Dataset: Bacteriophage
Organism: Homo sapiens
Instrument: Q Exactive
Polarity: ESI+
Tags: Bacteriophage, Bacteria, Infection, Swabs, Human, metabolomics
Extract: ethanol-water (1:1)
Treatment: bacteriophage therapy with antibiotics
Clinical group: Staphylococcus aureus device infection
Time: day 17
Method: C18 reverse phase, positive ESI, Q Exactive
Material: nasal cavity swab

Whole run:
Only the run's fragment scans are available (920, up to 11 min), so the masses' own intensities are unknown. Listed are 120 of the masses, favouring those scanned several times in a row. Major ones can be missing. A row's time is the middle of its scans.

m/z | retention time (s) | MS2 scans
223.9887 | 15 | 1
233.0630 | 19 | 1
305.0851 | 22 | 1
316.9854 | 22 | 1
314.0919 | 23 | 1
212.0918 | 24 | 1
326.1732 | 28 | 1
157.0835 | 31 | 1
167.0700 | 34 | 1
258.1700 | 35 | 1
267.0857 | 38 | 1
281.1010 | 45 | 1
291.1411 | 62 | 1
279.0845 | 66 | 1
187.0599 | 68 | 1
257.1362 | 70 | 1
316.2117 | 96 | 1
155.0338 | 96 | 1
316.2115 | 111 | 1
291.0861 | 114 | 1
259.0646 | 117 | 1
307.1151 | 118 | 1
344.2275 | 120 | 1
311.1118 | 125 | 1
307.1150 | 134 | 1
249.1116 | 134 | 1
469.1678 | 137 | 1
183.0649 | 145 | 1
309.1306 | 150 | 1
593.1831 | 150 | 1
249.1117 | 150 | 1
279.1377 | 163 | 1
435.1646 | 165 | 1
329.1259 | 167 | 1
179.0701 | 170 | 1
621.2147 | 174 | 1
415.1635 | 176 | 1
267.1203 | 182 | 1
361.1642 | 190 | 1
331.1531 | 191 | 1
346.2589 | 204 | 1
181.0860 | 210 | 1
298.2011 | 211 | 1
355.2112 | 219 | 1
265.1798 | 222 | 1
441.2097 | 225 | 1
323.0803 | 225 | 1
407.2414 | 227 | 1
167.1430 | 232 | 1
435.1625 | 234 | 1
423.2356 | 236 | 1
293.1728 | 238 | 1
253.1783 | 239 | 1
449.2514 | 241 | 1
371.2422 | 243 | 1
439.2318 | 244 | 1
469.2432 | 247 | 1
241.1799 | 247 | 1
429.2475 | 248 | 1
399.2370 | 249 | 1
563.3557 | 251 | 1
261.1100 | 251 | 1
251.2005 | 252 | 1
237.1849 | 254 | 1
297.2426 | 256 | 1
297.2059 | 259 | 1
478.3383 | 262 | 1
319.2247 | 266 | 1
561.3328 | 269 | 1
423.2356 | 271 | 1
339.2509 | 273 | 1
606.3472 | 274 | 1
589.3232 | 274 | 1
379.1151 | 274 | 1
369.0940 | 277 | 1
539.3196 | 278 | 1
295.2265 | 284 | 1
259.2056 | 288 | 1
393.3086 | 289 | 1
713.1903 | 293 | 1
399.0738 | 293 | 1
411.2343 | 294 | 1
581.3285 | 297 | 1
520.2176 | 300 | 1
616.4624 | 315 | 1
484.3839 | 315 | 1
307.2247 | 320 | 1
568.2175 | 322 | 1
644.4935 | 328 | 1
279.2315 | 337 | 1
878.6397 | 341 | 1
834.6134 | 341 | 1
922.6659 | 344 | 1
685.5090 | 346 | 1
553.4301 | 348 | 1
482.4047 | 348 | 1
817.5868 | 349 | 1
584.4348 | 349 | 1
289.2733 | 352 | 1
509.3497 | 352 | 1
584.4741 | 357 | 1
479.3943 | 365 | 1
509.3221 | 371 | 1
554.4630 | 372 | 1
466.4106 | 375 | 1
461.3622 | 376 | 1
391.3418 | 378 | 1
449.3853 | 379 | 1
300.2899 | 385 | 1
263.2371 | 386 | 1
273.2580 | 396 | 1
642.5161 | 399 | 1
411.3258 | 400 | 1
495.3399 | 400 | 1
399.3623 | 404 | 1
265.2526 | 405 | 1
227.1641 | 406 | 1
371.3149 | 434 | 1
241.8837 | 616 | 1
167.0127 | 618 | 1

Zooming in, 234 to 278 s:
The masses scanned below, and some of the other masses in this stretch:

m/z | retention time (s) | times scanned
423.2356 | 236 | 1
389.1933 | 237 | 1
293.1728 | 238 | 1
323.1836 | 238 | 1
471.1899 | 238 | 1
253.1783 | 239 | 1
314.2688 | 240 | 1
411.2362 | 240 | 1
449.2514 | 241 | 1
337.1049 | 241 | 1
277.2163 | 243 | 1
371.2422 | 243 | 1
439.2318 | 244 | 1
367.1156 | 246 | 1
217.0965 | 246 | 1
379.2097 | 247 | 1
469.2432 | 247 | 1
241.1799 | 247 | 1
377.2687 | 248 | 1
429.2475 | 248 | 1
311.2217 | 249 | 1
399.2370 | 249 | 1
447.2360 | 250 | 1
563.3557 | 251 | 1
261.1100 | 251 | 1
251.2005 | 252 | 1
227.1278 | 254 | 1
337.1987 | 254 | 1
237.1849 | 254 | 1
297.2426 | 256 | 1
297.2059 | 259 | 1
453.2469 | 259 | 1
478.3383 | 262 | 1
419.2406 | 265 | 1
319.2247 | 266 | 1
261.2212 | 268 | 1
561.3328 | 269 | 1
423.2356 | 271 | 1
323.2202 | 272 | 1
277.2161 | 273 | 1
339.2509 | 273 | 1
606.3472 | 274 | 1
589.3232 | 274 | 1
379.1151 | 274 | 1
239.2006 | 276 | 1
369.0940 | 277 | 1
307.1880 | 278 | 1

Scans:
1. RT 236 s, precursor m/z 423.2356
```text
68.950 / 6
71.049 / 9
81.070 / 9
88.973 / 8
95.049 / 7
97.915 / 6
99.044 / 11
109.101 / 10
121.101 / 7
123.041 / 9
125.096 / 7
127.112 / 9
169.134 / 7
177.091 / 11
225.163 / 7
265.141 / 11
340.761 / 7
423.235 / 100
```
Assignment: Tentative composition C21H36NaO7+. A better scan would help confirm this. Estimated probability 0.74.
Assigned peaks: m/z 423.235 precursor | m/z 265.141 C13H22NaO4+ | m/z 225.163 C17H21+ | m/z 177.091 C11H13O2+ | m/z 127.112 C8H15O+ | m/z 125.096 C8H13O+ | m/z 123.041 C5H8NaO2+ | m/z 121.101 C9H13+ | m/z 109.101 C8H13+ | m/z 99.044 C5H7O2+ | m/z 95.049 C6H7O+ | m/z 81.070 C6H9+ | m/z 71.049 C4H7O+

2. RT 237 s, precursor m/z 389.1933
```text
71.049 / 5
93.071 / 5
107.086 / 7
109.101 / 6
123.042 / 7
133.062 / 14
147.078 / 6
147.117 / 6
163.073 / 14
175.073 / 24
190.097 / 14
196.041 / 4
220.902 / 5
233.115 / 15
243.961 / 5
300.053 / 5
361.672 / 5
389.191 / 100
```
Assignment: Small ions: 147.117 C11H15+, 109.101 C8H13+, 107.086 C8H11+, 71.049 C4H7O+. Ranked ion formulas (unconfirmed): C20H30NaO6+, score 0.33. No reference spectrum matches.

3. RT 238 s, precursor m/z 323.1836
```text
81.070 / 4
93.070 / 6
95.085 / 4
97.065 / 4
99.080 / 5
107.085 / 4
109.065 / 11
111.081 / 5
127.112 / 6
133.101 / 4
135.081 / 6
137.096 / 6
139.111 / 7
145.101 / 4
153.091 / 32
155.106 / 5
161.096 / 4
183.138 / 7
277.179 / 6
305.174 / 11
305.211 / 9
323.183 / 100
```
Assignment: Mass differences fit H2O to 305.174, CH2O2 to 277.179. Small ions: 145.101 C11H13+, 139.111 C9H15O+, 137.096 C9H13O+, 135.081 C9H11O+, 133.101 C10H13+, 127.112 C8H15O+, 111.081 C7H11O+, 109.065 C7H9O+, 107.085 C8H11+, 99.080 C6H11O+, 97.065 C6H9O+, 95.085 C7H11+, 93.070 C7H9+, 81.070 C6H9+. Formula: undetermined. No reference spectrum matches.

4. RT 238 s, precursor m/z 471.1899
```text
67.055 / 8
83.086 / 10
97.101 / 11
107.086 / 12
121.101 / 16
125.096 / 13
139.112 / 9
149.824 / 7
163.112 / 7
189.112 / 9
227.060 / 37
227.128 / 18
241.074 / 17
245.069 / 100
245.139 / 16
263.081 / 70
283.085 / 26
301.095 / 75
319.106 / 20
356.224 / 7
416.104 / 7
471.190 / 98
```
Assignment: Small ions: 163.112 C11H15O+, 139.112 C9H15O+, 125.096 C8H13O+, 121.101 C9H13+, 107.086 C8H11+, 97.101 C7H13+, 83.086 C6H11+, 67.055 C5H7+. Formula: undetermined. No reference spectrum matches.

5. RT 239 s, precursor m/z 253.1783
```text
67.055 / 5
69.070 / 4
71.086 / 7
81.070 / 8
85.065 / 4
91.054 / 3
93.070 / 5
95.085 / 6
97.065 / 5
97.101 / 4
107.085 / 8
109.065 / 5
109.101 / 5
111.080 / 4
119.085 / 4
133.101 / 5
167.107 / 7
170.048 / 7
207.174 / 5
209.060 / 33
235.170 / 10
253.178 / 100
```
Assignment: Small ions: 133.101 C10H13+, 119.085 C9H11+, 111.080 C7H11O+, 109.101 C8H13+, 109.065 C7H9O+, 107.085 C8H11+, 97.101 C7H13+, 97.065 C6H9O+, 95.085 C7H11+, 93.070 C7H9+, 91.054 C7H7+, 85.065 C5H9O+, 81.070 C6H9+, 71.086 C5H11+, 69.070 C5H9+, 67.055 C5H7+. Formula: undetermined. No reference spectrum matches.

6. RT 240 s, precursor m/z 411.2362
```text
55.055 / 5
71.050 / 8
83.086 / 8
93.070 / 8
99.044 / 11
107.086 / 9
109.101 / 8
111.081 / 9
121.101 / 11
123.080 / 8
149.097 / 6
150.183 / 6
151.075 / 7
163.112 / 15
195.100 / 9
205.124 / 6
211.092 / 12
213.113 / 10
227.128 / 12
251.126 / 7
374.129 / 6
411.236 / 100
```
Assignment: Tentative composition C22H35O7+. Another ion of the same compound would help confirm this. Estimated probability 0.64.
Assigned peaks: m/z 411.236 precursor | m/z 227.128 C12H19O4+ | m/z 163.112 C11H15O+ | m/z 151.075 C9H11O2+ | m/z 149.097 C10H13O+ | m/z 123.080 C8H11O+ | m/z 121.101 C9H13+ | m/z 111.081 C7H11O+ | m/z 109.101 C8H13+ | m/z 107.086 C8H11+ | m/z 99.044 C5H7O2+ | m/z 93.070 C7H9+ | m/z 83.086 C6H11+ | m/z 71.050 C4H7O+ | m/z 55.055 C4H7+

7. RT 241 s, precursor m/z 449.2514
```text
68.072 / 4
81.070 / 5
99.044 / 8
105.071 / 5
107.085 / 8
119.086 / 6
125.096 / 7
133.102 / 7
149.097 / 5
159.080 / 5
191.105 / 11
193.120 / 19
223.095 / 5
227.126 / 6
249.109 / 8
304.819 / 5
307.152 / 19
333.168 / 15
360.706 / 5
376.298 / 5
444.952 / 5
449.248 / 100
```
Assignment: Tentative composition C23H38NaO7+. A better scan would help confirm this. Estimated probability 0.70.
Assigned peaks: m/z 449.248 precursor | m/z 333.168 C17H26NaO5+ | m/z 307.152 C15H24NaO5+ | m/z 249.109 C12H18NaO4+ | m/z 227.126 C10H20NaO4+ | m/z 223.095 C10H16NaO4+ | m/z 193.120 C10H18NaO2+ | m/z 191.105 C10H16NaO2+ | m/z 159.080 C11H11O+ | m/z 149.097 C10H13O+ | m/z 133.102 C10H13+ | m/z 125.096 C8H13O+ | m/z 119.086 C9H11+ | m/z 107.085 C8H11+ | m/z 105.071 C8H9+ | m/z 99.044 C5H7O2+ | m/z 81.070 C6H9+
Ranked candidates for C23H38O7 [M+Na]+: 2-glyceryl-prostaglandin H2, CCCCCC(O)C=CC1C2CC(OO2)C1CC=CCCCC(=O)OC(CO)CO: 0.16 | CCCCCC(O)C=CC1OC2CC(O2)C1CC=CCCCC(=O)OC(CO)CO: 0.10 | C=CC1OC(C)(C)OC1C1CC(O)C2(O)CCC(C(OCOC)C(=O)C1C)C2(C)C: 0.03 | other: 0.71

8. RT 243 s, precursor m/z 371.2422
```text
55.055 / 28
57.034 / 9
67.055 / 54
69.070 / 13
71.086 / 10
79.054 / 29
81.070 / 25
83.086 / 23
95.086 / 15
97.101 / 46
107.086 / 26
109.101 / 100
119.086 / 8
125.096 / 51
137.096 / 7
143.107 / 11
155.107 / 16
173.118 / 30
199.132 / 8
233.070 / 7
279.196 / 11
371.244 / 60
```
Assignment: Likely formula C20H34O6 ([M+H]+, ion C20H35O6+). Estimated probability 0.78.
Assigned peaks: m/z 371.244 precursor | m/z 279.196 C17H27O3+ (loss of C3H8O3) | m/z 199.132 C11H19O3+ | m/z 173.118 C9H17O3+ | m/z 155.107 C9H15O2+ | m/z 143.107 C8H15O2+ | m/z 137.096 C9H13O+ | m/z 125.096 C8H13O+ | m/z 119.086 C9H11+ | m/z 109.101 C8H13+ | m/z 107.086 C8H11+ | m/z 97.101 C7H13+ | m/z 95.086 C7H11+ | m/z 83.086 C6H11+ | m/z 81.070 C6H9+ | m/z 79.054 C6H7+ | m/z 71.086 C5H11+ | m/z 69.070 C5H9+ | m/z 67.055 C5H7+ | m/z 57.034 C3H5O+ | m/z 55.055 C4H7+

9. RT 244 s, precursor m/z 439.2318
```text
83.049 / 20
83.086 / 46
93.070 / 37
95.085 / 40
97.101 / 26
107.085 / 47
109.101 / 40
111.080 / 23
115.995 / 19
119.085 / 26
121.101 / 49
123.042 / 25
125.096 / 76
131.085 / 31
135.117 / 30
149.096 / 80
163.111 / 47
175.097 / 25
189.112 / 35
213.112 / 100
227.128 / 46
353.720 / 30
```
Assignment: Ranked ion formulas (unconfirmed): C23H35O8+, score 0.69. Assuming C23H35O8+: peaks explained: 227.128 C12H19O4+, 213.112 C11H17O4+, 189.112 C9H17O4+, 175.097 C8H15O4+, 163.111 C11H15O+, 149.096 C10H13O+, 135.117 C10H15+, 131.085 C10H11+, 125.096 C8H13O+, 121.101 C9H13+, 119.085 C9H11+, 111.080 C7H11O+, 109.101 C8H13+, 107.085 C8H11+, 97.101 C7H13+, 95.085 C7H11+, 93.070 C7H9+, 83.086 C6H11+, 83.049 C5H7O+. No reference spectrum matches.

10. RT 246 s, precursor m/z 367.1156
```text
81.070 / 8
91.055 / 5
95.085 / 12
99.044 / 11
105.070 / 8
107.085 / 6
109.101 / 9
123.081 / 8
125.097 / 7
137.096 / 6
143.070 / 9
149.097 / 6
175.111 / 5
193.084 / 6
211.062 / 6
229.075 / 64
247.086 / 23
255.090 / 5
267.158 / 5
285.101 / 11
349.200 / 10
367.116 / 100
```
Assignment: Tentative composition C19H20NaO6+. A better scan would help confirm this.

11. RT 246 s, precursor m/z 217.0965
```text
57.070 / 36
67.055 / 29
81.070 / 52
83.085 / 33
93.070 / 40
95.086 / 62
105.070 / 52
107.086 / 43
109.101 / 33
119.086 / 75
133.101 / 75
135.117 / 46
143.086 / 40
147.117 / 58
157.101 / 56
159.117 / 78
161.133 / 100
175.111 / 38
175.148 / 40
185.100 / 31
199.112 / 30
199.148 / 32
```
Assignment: Small ions: 143.086 C11H11+, 133.101 C10H13+, 119.086 C9H11+, 109.101 C8H13+, 107.086 C8H11+, 105.070 C8H9+, 95.086 C7H11+, 93.070 C7H9+, 83.085 C6H11+, 81.070 C6H9+, 67.055 C5H7+, 57.070 C4H9+. Formula: undetermined. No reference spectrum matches.

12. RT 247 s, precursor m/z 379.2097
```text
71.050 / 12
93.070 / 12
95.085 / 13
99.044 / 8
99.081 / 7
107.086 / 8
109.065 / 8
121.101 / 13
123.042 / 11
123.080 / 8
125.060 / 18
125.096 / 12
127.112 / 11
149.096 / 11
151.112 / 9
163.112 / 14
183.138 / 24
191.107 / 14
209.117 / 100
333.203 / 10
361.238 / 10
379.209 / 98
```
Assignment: Tentative composition C19H32NaO6+. Another ion of the same compound would help confirm this. Estimated probability 0.59.
Assigned peaks: m/z 379.209 precursor | m/z 333.203 C18H30NaO4+ (loss of CH2O2) | m/z 209.117 C12H17O3+ | m/z 191.107 C12H15O2+ | m/z 183.138 C11H19O2+ | m/z 163.112 C11H15O+ | m/z 151.112 C10H15O+ | m/z 149.096 C10H13O+ | m/z 127.112 C8H15O+ | m/z 125.096 C8H13O+ | m/z 125.060 C7H9O2+ | m/z 123.080 C8H11O+ | m/z 123.042 C5H8NaO2+ | m/z 121.101 C9H13+ | m/z 109.065 C7H9O+ | m/z 107.086 C8H11+ | m/z 99.081 C6H11O+ | m/z 99.044 C5H7O2+ | m/z 95.085 C7H11+ | m/z 93.070 C7H9+ | m/z 71.050 C4H7O+

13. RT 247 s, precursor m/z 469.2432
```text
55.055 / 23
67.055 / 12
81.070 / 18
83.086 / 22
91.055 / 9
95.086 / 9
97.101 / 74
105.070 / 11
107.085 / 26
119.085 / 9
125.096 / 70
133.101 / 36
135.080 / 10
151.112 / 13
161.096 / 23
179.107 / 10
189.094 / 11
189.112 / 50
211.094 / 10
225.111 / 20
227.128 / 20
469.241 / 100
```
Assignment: Tentative composition C24H37O9+. Estimated probability 0.57.
Assigned peaks: m/z 469.241 precursor | m/z 227.128 C12H19O4+ | m/z 189.112 C9H17O4+ | m/z 179.107 C11H15O2+ | m/z 161.096 C11H13O+ | m/z 151.112 C10H15O+ | m/z 135.080 C9H11O+ | m/z 133.101 C10H13+ | m/z 125.096 C8H13O+ | m/z 119.085 C9H11+ | m/z 107.085 C8H11+ | m/z 105.070 C8H9+ | m/z 97.101 C7H13+ | m/z 95.086 C7H11+ | m/z 91.055 C7H7+ | m/z 83.086 C6H11+ | m/z 81.070 C6H9+ | m/z 67.055 C5H7+ | m/z 55.055 C4H7+

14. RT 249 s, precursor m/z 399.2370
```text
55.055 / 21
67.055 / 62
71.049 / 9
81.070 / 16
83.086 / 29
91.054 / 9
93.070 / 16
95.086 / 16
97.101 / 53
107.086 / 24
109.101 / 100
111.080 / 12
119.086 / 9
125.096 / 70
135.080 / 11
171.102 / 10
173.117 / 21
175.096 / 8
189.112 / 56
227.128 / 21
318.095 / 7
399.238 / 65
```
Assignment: Likely formula C21H34O7 ([M+H]+, ion C21H35O7+). Estimated probability 0.71.
Assigned peaks: m/z 399.238 precursor | m/z 227.128 C12H19O4+ | m/z 189.112 C9H17O4+ | m/z 175.096 C8H15O4+ | m/z 173.117 C9H17O3+ | m/z 171.102 C9H15O3+ | m/z 135.080 C9H11O+ | m/z 125.096 C8H13O+ | m/z 119.086 C9H11+ | m/z 111.080 C7H11O+ | m/z 109.101 C8H13+ | m/z 107.086 C8H11+ | m/z 97.101 C7H13+ | m/z 95.086 C7H11+ | m/z 93.070 C7H9+ | m/z 91.054 C7H7+ | m/z 83.086 C6H11+ | m/z 81.070 C6H9+ | m/z 71.049 C4H7O+ | m/z 67.055 C5H7+ | m/z 55.055 C4H7+

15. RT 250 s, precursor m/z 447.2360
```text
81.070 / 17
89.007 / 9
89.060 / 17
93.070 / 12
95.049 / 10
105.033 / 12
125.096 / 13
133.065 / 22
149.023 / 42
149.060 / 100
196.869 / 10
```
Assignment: Tentative composition C23H36NaO7+. A better scan would help confirm this. Estimated probability 0.78.
Assigned peaks: m/z 149.060 C9H9O2+ | m/z 149.023 C8H5O3+ | m/z 133.065 C9H9O+ | m/z 125.096 C8H13O+ | m/z 105.033 C7H5O+ | m/z 95.049 C6H7O+ | m/z 93.070 C7H9+ | m/z 89.060 C4H9O2+ | m/z 81.070 C6H9+

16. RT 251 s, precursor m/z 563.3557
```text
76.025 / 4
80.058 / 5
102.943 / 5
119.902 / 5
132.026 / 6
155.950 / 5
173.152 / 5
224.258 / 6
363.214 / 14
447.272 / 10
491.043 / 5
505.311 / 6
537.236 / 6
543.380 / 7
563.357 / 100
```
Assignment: Tentative composition C30H52NaO8+.

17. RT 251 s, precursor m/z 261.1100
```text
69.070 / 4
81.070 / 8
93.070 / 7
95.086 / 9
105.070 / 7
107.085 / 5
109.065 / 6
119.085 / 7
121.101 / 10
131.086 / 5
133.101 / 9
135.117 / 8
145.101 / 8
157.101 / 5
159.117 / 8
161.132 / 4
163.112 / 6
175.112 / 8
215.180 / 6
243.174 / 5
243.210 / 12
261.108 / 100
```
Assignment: Likely formula C13H18O4 ([M+Na]+, ion C13H18NaO4+). Estimated probability 0.74.
Assigned peaks: m/z 261.108 precursor | m/z 175.112 C12H15O+ (loss of CH3NaO3) | m/z 163.112 C11H15O+ (loss of C2H3NaO3) | m/z 159.117 C12H15+ | m/z 157.101 C12H13+ | m/z 145.101 C11H13+ | m/z 135.117 C10H15+ | m/z 133.101 C10H13+ | m/z 131.086 C10H11+ | m/z 121.101 C9H13+ | m/z 119.085 C9H11+ | m/z 109.065 C7H9O+ | m/z 107.085 C8H11+ | m/z 105.070 C8H9+ | m/z 95.086 C7H11+ | m/z 93.070 C7H9+ | m/z 81.070 C6H9+ | m/z 69.070 C5H9+

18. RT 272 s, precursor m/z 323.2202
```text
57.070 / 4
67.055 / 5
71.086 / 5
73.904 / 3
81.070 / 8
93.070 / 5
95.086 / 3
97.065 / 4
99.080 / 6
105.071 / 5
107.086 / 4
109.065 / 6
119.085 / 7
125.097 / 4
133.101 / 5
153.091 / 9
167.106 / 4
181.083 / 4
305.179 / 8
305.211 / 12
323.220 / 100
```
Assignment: Small ions: 133.101 C10H13+, 125.097 C8H13O+, 119.085 C9H11+, 109.065 C7H9O+, 107.086 C8H11+, 99.080 C6H11O+, 97.065 C6H9O+, 95.086 C7H11+, 93.070 C7H9+, 81.070 C6H9+, 71.086 C5H11+, 67.055 C5H7+, 57.070 C4H9+. Formula: undetermined. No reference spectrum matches. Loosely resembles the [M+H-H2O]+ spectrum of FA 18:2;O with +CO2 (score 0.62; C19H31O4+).

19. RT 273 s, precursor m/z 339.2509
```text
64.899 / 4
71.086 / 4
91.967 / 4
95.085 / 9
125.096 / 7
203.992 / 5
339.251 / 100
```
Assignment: Tentatively 9,10-Dihydroxystearic acid, CCCCCCCCC(O)C(O)CCCCCCCC(=O)O or a related isomer (C18H36O4, [M+Na]+). Estimated probability 0.62.
Assigned peaks: m/z 339.251 precursor | m/z 125.096 C8H13O+ | m/z 95.085 C7H11+ | m/z 71.086 C5H11+

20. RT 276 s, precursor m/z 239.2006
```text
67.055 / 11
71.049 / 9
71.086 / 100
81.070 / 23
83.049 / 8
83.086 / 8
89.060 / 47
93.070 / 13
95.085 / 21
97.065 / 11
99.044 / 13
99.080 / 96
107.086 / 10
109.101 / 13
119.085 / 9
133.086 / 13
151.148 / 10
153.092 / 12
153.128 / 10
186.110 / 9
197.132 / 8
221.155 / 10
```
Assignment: Likely formula C15H26O2 ([M+H]+, ion C15H27O2+). Estimated probability 0.73.
Assigned peaks: m/z 153.128 C10H17O+ (loss of C5H10O) | m/z 153.092 C9H13O2+ (loss of C6H14) | m/z 151.148 C11H19+ (loss of C4H8O2) | m/z 119.085 C9H11+ | m/z 109.101 C8H13+ | m/z 107.086 C8H11+ | m/z 99.080 C6H11O+ | m/z 99.044 C5H7O2+ | m/z 97.065 C6H9O+ | m/z 95.085 C7H11+ | m/z 93.070 C7H9+ | m/z 83.086 C6H11+ | m/z 83.049 C5H7O+ | m/z 81.070 C6H9+ | m/z 71.086 C5H11+ | m/z 71.049 C4H7O+ | m/z 67.055 C5H7+

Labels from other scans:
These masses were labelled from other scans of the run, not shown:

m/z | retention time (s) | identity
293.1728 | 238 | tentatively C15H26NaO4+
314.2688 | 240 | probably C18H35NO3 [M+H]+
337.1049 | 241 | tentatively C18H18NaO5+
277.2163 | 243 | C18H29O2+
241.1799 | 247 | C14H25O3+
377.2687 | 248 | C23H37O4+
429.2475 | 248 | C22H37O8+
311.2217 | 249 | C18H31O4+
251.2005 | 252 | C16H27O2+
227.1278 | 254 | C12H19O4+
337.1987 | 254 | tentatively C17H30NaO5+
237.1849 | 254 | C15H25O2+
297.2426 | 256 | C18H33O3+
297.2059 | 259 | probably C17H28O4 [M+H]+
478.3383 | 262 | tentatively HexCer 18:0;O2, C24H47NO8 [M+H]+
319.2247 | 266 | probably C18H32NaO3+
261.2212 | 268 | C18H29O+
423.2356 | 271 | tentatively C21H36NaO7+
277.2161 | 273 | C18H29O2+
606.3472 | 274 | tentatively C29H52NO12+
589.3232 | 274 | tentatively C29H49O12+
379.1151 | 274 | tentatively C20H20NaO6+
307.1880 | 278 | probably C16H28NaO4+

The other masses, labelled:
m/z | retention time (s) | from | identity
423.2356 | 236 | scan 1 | tentatively C21H36NaO7+
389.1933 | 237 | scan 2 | no label
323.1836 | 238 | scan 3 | no label
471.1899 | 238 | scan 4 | no label
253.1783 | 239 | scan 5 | no label
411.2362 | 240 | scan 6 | tentatively C22H35O7+
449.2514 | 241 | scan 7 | tentatively C23H38NaO7+
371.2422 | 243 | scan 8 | probably C20H34O6 [M+H]+
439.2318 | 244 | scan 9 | no label
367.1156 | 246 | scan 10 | tentatively C19H20NaO6+
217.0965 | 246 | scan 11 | no label
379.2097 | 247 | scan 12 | tentatively C19H32NaO6+
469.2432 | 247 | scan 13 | tentatively C24H37O9+
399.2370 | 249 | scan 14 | probably C21H34O7 [M+H]+
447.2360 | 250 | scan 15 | tentatively C23H36NaO7+
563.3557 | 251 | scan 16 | tentatively C30H52NaO8+
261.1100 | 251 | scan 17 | probably C13H18O4 [M+Na]+
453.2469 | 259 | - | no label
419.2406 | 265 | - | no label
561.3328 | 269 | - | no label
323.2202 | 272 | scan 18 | no label
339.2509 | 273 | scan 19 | tentatively 9,10-Dihydroxystearic acid or an isomer, C18H36O4 [M+Na]+
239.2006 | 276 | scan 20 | probably C15H26O2 [M+H]+
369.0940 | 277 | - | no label